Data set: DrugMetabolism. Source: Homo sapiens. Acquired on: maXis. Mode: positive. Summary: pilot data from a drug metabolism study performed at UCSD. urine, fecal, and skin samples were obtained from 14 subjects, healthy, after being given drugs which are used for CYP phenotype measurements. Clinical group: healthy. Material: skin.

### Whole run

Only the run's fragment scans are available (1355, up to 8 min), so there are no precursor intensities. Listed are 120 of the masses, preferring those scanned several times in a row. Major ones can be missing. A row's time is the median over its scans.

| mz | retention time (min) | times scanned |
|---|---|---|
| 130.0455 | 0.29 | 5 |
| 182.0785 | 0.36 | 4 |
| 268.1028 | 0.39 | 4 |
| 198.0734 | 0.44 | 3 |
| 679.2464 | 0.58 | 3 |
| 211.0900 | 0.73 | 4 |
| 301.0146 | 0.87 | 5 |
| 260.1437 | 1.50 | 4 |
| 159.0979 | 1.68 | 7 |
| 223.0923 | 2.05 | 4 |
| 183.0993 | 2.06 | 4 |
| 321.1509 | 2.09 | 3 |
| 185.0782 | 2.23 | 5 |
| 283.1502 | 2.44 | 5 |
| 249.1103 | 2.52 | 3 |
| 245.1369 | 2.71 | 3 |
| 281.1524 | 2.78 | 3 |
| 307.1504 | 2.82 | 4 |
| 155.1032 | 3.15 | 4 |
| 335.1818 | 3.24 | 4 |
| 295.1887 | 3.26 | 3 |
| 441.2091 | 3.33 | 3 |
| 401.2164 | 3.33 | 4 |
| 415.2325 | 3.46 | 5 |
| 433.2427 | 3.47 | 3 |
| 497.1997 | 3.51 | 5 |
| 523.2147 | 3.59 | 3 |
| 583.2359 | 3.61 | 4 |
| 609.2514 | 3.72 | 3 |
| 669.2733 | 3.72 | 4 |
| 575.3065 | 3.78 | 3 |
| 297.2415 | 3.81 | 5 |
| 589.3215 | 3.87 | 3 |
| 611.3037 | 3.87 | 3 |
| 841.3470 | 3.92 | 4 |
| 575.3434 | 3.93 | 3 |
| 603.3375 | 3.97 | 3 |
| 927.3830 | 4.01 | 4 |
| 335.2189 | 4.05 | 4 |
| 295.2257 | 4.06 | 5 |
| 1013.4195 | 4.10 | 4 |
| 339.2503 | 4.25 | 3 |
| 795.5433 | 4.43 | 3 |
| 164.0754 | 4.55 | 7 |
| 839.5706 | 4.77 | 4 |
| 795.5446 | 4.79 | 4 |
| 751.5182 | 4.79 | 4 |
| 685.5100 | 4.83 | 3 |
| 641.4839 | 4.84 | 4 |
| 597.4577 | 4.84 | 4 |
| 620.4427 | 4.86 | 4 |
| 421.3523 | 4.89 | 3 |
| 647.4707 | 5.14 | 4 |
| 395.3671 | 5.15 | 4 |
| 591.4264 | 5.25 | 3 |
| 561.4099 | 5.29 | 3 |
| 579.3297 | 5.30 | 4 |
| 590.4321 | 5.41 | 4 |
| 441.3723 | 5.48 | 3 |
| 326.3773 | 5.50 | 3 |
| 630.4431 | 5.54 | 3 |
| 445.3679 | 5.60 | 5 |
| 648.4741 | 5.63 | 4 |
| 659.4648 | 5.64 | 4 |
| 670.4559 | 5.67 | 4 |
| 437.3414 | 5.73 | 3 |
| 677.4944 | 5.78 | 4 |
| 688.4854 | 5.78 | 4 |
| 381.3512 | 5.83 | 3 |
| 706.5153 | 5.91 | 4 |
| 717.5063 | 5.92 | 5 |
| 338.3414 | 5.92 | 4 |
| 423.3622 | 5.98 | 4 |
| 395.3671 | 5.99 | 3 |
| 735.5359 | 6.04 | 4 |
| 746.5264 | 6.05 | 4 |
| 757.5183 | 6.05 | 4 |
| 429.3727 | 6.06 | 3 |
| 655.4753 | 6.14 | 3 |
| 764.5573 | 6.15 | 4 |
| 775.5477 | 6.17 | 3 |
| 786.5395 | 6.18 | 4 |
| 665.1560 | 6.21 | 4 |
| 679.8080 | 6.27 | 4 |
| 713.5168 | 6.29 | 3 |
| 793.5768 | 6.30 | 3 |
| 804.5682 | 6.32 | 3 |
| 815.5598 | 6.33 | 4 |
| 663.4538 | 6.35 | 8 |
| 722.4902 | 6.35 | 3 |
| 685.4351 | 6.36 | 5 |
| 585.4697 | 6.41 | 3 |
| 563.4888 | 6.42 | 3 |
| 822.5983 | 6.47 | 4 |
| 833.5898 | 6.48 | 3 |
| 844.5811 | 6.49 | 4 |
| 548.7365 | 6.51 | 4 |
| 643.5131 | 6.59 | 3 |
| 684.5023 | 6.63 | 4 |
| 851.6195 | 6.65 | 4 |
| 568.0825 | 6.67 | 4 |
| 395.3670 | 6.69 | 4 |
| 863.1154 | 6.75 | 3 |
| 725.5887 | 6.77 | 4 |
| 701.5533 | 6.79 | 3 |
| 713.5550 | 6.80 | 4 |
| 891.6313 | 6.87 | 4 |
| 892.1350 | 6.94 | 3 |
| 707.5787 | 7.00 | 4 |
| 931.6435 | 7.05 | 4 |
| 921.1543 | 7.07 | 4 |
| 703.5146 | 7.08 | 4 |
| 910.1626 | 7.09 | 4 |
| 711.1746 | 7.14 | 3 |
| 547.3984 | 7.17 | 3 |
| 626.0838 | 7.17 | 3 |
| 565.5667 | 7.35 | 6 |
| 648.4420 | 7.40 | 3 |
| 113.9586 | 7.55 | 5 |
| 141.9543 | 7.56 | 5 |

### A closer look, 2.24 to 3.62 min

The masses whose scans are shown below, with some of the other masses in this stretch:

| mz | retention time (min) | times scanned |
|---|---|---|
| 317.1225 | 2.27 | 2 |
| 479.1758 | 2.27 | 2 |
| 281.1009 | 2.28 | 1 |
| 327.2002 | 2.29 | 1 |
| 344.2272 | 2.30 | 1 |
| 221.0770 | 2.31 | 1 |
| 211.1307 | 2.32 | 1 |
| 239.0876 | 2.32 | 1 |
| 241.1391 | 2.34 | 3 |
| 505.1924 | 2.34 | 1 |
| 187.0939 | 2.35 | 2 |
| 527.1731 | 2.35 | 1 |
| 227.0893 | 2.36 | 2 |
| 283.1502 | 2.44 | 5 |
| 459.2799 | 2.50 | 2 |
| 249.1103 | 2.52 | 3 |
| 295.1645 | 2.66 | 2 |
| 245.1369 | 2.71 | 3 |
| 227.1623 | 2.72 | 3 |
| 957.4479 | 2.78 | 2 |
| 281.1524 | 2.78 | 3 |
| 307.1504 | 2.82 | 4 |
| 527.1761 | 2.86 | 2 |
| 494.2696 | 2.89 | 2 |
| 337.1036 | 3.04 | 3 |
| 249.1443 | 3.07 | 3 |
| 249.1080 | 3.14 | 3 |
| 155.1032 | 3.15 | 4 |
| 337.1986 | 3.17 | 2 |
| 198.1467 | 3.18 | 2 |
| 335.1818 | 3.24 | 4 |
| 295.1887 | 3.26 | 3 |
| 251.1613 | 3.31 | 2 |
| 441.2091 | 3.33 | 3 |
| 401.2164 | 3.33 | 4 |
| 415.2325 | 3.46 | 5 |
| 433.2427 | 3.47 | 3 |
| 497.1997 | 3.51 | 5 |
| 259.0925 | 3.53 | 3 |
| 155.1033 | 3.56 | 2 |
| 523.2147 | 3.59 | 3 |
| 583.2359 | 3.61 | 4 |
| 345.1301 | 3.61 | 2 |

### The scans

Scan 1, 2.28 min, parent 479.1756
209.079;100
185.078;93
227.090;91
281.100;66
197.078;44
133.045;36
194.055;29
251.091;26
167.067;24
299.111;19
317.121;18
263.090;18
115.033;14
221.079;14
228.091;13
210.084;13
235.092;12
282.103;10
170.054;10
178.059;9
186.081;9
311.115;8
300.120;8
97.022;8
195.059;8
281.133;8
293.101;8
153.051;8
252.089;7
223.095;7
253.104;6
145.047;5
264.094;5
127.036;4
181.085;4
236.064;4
Likely Kelampayoside A, COc1cc(OC2OC(COC3OCC(O)(CO)C3O)C(O)C(O)C2O)cc(OC)c1OC or a close isomer (C20H30O13, [M+H]+). Likely class: Organooxygen compounds.
Candidates for C20H30O13 [M+H]+, with the chance of each: Kelampayoside A, COc1cc(OC2OC(COC3OCC(O)(CO)C3O)C(O)C(O)C2O)cc(OC)c1OC: 24% | COc1cc(OC2OC(COC3OCC(O)C(O)C3O)C(O)C(O)C2O)cc(OC)c1OC: 3% | something else: 73%
Peak assignments: 181.085 C10H13O3+ | 197.078 C10H13O4+ | 209.079 C11H13O4+ | 221.079 C12H13O4+ | 223.095 C12H15O4+ | 227.090 C11H15O5+ | 251.091 C13H15O5+ | 253.104 C13H17O5+ | 263.090 C14H15O5+ | 281.100 C14H17O6+ | 299.111 C14H19O7+ | 317.121 C14H21O8+

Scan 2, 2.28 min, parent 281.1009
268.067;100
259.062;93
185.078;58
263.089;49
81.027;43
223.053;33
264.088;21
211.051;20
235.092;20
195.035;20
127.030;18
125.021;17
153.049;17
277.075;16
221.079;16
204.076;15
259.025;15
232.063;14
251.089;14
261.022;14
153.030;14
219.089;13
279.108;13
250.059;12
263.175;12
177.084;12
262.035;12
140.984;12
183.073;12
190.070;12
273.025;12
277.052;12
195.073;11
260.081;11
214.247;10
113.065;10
The ion is C14H17O6+. Possibly formed in the source. Much of the strong signal is not assigned to this ion.

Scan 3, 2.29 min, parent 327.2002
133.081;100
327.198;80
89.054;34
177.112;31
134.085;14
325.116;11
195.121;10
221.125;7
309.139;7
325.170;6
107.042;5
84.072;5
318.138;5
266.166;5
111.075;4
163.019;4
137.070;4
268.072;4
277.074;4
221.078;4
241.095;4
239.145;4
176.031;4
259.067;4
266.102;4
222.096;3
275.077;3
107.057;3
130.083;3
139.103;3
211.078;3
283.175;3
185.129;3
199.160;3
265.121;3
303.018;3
Tentative composition C14H31O8+. Much of the strong signal is not assigned to this ion.

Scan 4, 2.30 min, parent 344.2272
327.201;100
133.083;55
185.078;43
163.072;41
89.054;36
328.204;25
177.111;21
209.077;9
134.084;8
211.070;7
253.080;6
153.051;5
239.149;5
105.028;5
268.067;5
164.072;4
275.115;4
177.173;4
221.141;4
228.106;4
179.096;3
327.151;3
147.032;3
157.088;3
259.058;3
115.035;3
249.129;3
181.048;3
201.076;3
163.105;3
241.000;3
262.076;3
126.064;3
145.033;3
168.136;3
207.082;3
Tentatively heptaethylene glycol, OCCOCCOCCOCCOCCOCCOCCO or a related isomer (C14H30O8, [M+NH4]+). Another ion of the same compound would help confirm this.
Peak assignments: 177.111 C8H17O4+ | 185.078 C9H13O4+ | 239.149 C10H23O6+ | 327.201 C14H31O8+

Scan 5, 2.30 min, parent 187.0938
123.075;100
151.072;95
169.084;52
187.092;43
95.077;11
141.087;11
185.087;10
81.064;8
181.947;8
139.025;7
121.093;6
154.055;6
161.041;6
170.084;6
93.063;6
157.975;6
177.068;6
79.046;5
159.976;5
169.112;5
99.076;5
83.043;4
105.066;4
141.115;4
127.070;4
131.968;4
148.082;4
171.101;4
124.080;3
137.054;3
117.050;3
Neutral losses: H2O to 169.084, 2 H2O to 151.072, CH2O2 to 141.087. No confident formula. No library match.

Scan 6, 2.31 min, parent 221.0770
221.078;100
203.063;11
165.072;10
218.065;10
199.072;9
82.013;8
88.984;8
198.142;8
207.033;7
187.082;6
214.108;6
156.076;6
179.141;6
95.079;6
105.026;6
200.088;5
The ion is C10H14NaO4+. Another ion of the same compound would help confirm this.

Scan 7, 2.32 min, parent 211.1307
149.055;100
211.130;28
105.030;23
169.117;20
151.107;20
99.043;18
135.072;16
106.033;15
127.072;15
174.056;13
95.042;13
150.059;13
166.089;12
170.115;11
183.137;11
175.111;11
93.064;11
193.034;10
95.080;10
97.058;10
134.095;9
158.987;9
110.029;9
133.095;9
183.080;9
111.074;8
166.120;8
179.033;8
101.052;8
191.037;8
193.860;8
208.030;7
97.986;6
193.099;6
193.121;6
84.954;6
The ion is C12H19O3+. A better scan would help confirm this. Much of the strong signal is not assigned to this ion.

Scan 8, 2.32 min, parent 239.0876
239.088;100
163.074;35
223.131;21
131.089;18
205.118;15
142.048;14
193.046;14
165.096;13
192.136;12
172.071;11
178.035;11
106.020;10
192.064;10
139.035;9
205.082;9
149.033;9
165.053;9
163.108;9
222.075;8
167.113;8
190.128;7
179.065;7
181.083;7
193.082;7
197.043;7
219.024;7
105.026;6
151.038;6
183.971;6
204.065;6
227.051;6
Neutral losses: CH2O2 to 193.082, C2H6O to 193.046, C2H4O2 to 179.065. No confident formula. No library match.

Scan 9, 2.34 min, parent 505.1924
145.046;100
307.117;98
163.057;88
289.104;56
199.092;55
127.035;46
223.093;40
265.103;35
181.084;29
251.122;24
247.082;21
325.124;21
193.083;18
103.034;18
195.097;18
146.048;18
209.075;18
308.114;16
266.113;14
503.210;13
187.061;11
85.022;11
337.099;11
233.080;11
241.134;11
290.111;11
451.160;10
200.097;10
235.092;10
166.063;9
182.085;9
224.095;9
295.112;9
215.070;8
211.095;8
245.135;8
Tentative composition C22H33O13+. A better scan would help confirm this. Much of the strong signal is not assigned to this ion.

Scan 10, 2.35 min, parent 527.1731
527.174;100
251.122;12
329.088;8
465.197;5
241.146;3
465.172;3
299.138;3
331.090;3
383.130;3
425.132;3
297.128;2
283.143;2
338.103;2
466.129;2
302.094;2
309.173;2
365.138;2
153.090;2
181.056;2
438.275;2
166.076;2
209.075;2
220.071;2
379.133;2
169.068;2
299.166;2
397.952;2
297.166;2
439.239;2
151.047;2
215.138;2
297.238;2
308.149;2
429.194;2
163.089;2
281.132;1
Tentative composition C22H32NaO13+. Another ion of the same compound would help confirm this.
Peak assignments: 153.090 C9H13O2+ | 215.138 C13H20NaO+ | 251.122 C12H20NaO4+ | 297.128 C13H22NaO6+ | 299.166 C12H27O8+ | 329.088 C14H17O9+ | 465.172 C21H30NaO10+ | 527.174 C22H32NaO13+ precursor

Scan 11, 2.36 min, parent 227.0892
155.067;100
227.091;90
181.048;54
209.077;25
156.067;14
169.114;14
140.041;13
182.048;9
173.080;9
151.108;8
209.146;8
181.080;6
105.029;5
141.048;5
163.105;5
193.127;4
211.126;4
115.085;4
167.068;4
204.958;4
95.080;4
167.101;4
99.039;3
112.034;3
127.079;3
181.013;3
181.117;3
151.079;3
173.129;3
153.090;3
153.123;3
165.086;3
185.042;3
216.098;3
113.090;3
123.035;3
C11H15O5+; most likely C11H14O5 as [M+H]+. No structure assigned.

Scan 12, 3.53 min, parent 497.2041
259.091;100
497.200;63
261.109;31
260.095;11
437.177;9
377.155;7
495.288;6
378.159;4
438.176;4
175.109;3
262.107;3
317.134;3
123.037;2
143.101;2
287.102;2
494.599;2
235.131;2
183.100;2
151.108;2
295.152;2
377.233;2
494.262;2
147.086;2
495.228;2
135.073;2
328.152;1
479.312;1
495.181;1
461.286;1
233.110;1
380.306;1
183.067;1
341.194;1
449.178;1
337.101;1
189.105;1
Tentative composition C22H34NaO11+. A better scan would help confirm this.
Peak assignments: 259.091 C13H16NaO4+ | 437.177 C20H30NaO9+ | 497.200 C22H34NaO11+ precursor

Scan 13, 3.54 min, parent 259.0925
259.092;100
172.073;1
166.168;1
Tentative composition C13H16NaO4+. A better scan would help confirm this.

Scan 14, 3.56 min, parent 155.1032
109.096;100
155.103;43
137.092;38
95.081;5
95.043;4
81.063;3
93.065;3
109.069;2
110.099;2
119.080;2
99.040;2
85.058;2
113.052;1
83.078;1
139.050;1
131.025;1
Neutral losses: H2O to 137.092, CH2O2 to 109.096. No confident formula. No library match.

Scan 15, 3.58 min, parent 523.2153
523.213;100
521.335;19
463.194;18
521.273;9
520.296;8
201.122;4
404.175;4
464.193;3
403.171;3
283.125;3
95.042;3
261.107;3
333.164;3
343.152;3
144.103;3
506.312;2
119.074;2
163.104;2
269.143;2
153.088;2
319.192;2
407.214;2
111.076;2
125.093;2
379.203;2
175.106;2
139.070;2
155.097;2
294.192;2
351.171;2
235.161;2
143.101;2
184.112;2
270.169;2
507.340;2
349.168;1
Tentative composition C24H36NaO11+. A better scan would help confirm this.

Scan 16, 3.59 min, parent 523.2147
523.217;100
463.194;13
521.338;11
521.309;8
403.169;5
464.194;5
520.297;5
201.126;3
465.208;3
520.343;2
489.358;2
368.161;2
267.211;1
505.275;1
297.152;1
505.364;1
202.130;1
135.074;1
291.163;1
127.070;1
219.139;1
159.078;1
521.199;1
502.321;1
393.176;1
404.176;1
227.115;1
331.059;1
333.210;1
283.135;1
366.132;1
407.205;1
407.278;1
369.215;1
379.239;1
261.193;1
Tentative composition C24H36NaO11+.

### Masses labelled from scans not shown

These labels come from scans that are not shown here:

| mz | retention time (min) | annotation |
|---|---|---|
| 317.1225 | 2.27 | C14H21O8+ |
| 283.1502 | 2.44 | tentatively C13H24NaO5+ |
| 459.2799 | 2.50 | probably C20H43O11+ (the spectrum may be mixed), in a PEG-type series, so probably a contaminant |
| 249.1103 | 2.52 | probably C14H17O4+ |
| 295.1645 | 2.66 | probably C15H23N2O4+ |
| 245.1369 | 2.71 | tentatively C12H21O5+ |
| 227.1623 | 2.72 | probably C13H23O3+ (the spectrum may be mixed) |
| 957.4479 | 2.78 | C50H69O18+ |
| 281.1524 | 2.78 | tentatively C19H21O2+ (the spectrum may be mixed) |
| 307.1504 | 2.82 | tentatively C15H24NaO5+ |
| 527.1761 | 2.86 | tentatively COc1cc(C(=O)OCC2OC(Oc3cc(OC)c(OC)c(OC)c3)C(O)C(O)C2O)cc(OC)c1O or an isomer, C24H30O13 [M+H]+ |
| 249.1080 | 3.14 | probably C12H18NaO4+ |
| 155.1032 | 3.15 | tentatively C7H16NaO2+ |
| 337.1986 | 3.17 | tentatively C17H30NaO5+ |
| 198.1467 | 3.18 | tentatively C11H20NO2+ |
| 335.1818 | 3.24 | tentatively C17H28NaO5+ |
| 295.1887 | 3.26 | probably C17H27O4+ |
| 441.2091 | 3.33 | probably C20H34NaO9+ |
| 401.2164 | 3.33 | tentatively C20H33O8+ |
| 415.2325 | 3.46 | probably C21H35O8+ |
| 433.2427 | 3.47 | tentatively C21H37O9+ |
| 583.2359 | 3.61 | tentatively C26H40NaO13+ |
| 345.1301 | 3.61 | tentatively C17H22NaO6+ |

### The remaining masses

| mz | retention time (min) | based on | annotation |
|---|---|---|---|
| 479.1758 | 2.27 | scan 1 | likely Kelampayoside A or an isomer, C20H30O13 [M+H]+ |
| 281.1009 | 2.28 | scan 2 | probably C14H17O6+ (the spectrum may be mixed) |
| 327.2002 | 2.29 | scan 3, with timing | probably [M+H]+ of the molecule that gives 344.2272 (tentatively heptaethylene glycol or an isomer), usually a lab contaminant |
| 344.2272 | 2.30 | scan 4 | tentatively heptaethylene glycol or an isomer, C14H30O8 [M+NH4]+, usually a lab contaminant |
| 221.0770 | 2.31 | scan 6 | probably C10H14NaO4+ |
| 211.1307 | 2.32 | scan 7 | probably C12H19O3+ (the spectrum may be mixed) |
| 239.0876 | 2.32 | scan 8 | no label |
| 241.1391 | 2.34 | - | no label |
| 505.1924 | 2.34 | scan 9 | tentatively C22H33O13+ (the spectrum may be mixed) |
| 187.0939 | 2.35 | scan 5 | no label |
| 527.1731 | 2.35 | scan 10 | tentatively C22H32NaO13+ |
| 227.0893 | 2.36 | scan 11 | probably C11H14O5 [M+H]+ |
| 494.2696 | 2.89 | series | probably an ethoxylated polymer, one of a series with steps of C2H4O |
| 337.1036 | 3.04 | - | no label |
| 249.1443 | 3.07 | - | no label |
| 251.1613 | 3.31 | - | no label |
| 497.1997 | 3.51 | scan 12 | tentatively C22H34NaO11+ |
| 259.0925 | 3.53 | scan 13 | tentatively C13H16NaO4+ |
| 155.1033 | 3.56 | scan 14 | no label |
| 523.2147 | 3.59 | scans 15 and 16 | tentatively C24H36NaO11+ |

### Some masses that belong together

- At 2.30 min, 2 masses probably come from one molecule, tentatively heptaethylene glycol or an isomer (C14H30O8), usually a lab contaminant: 344.2272 [M+NH4]+ and 327.2002 [M+H]+.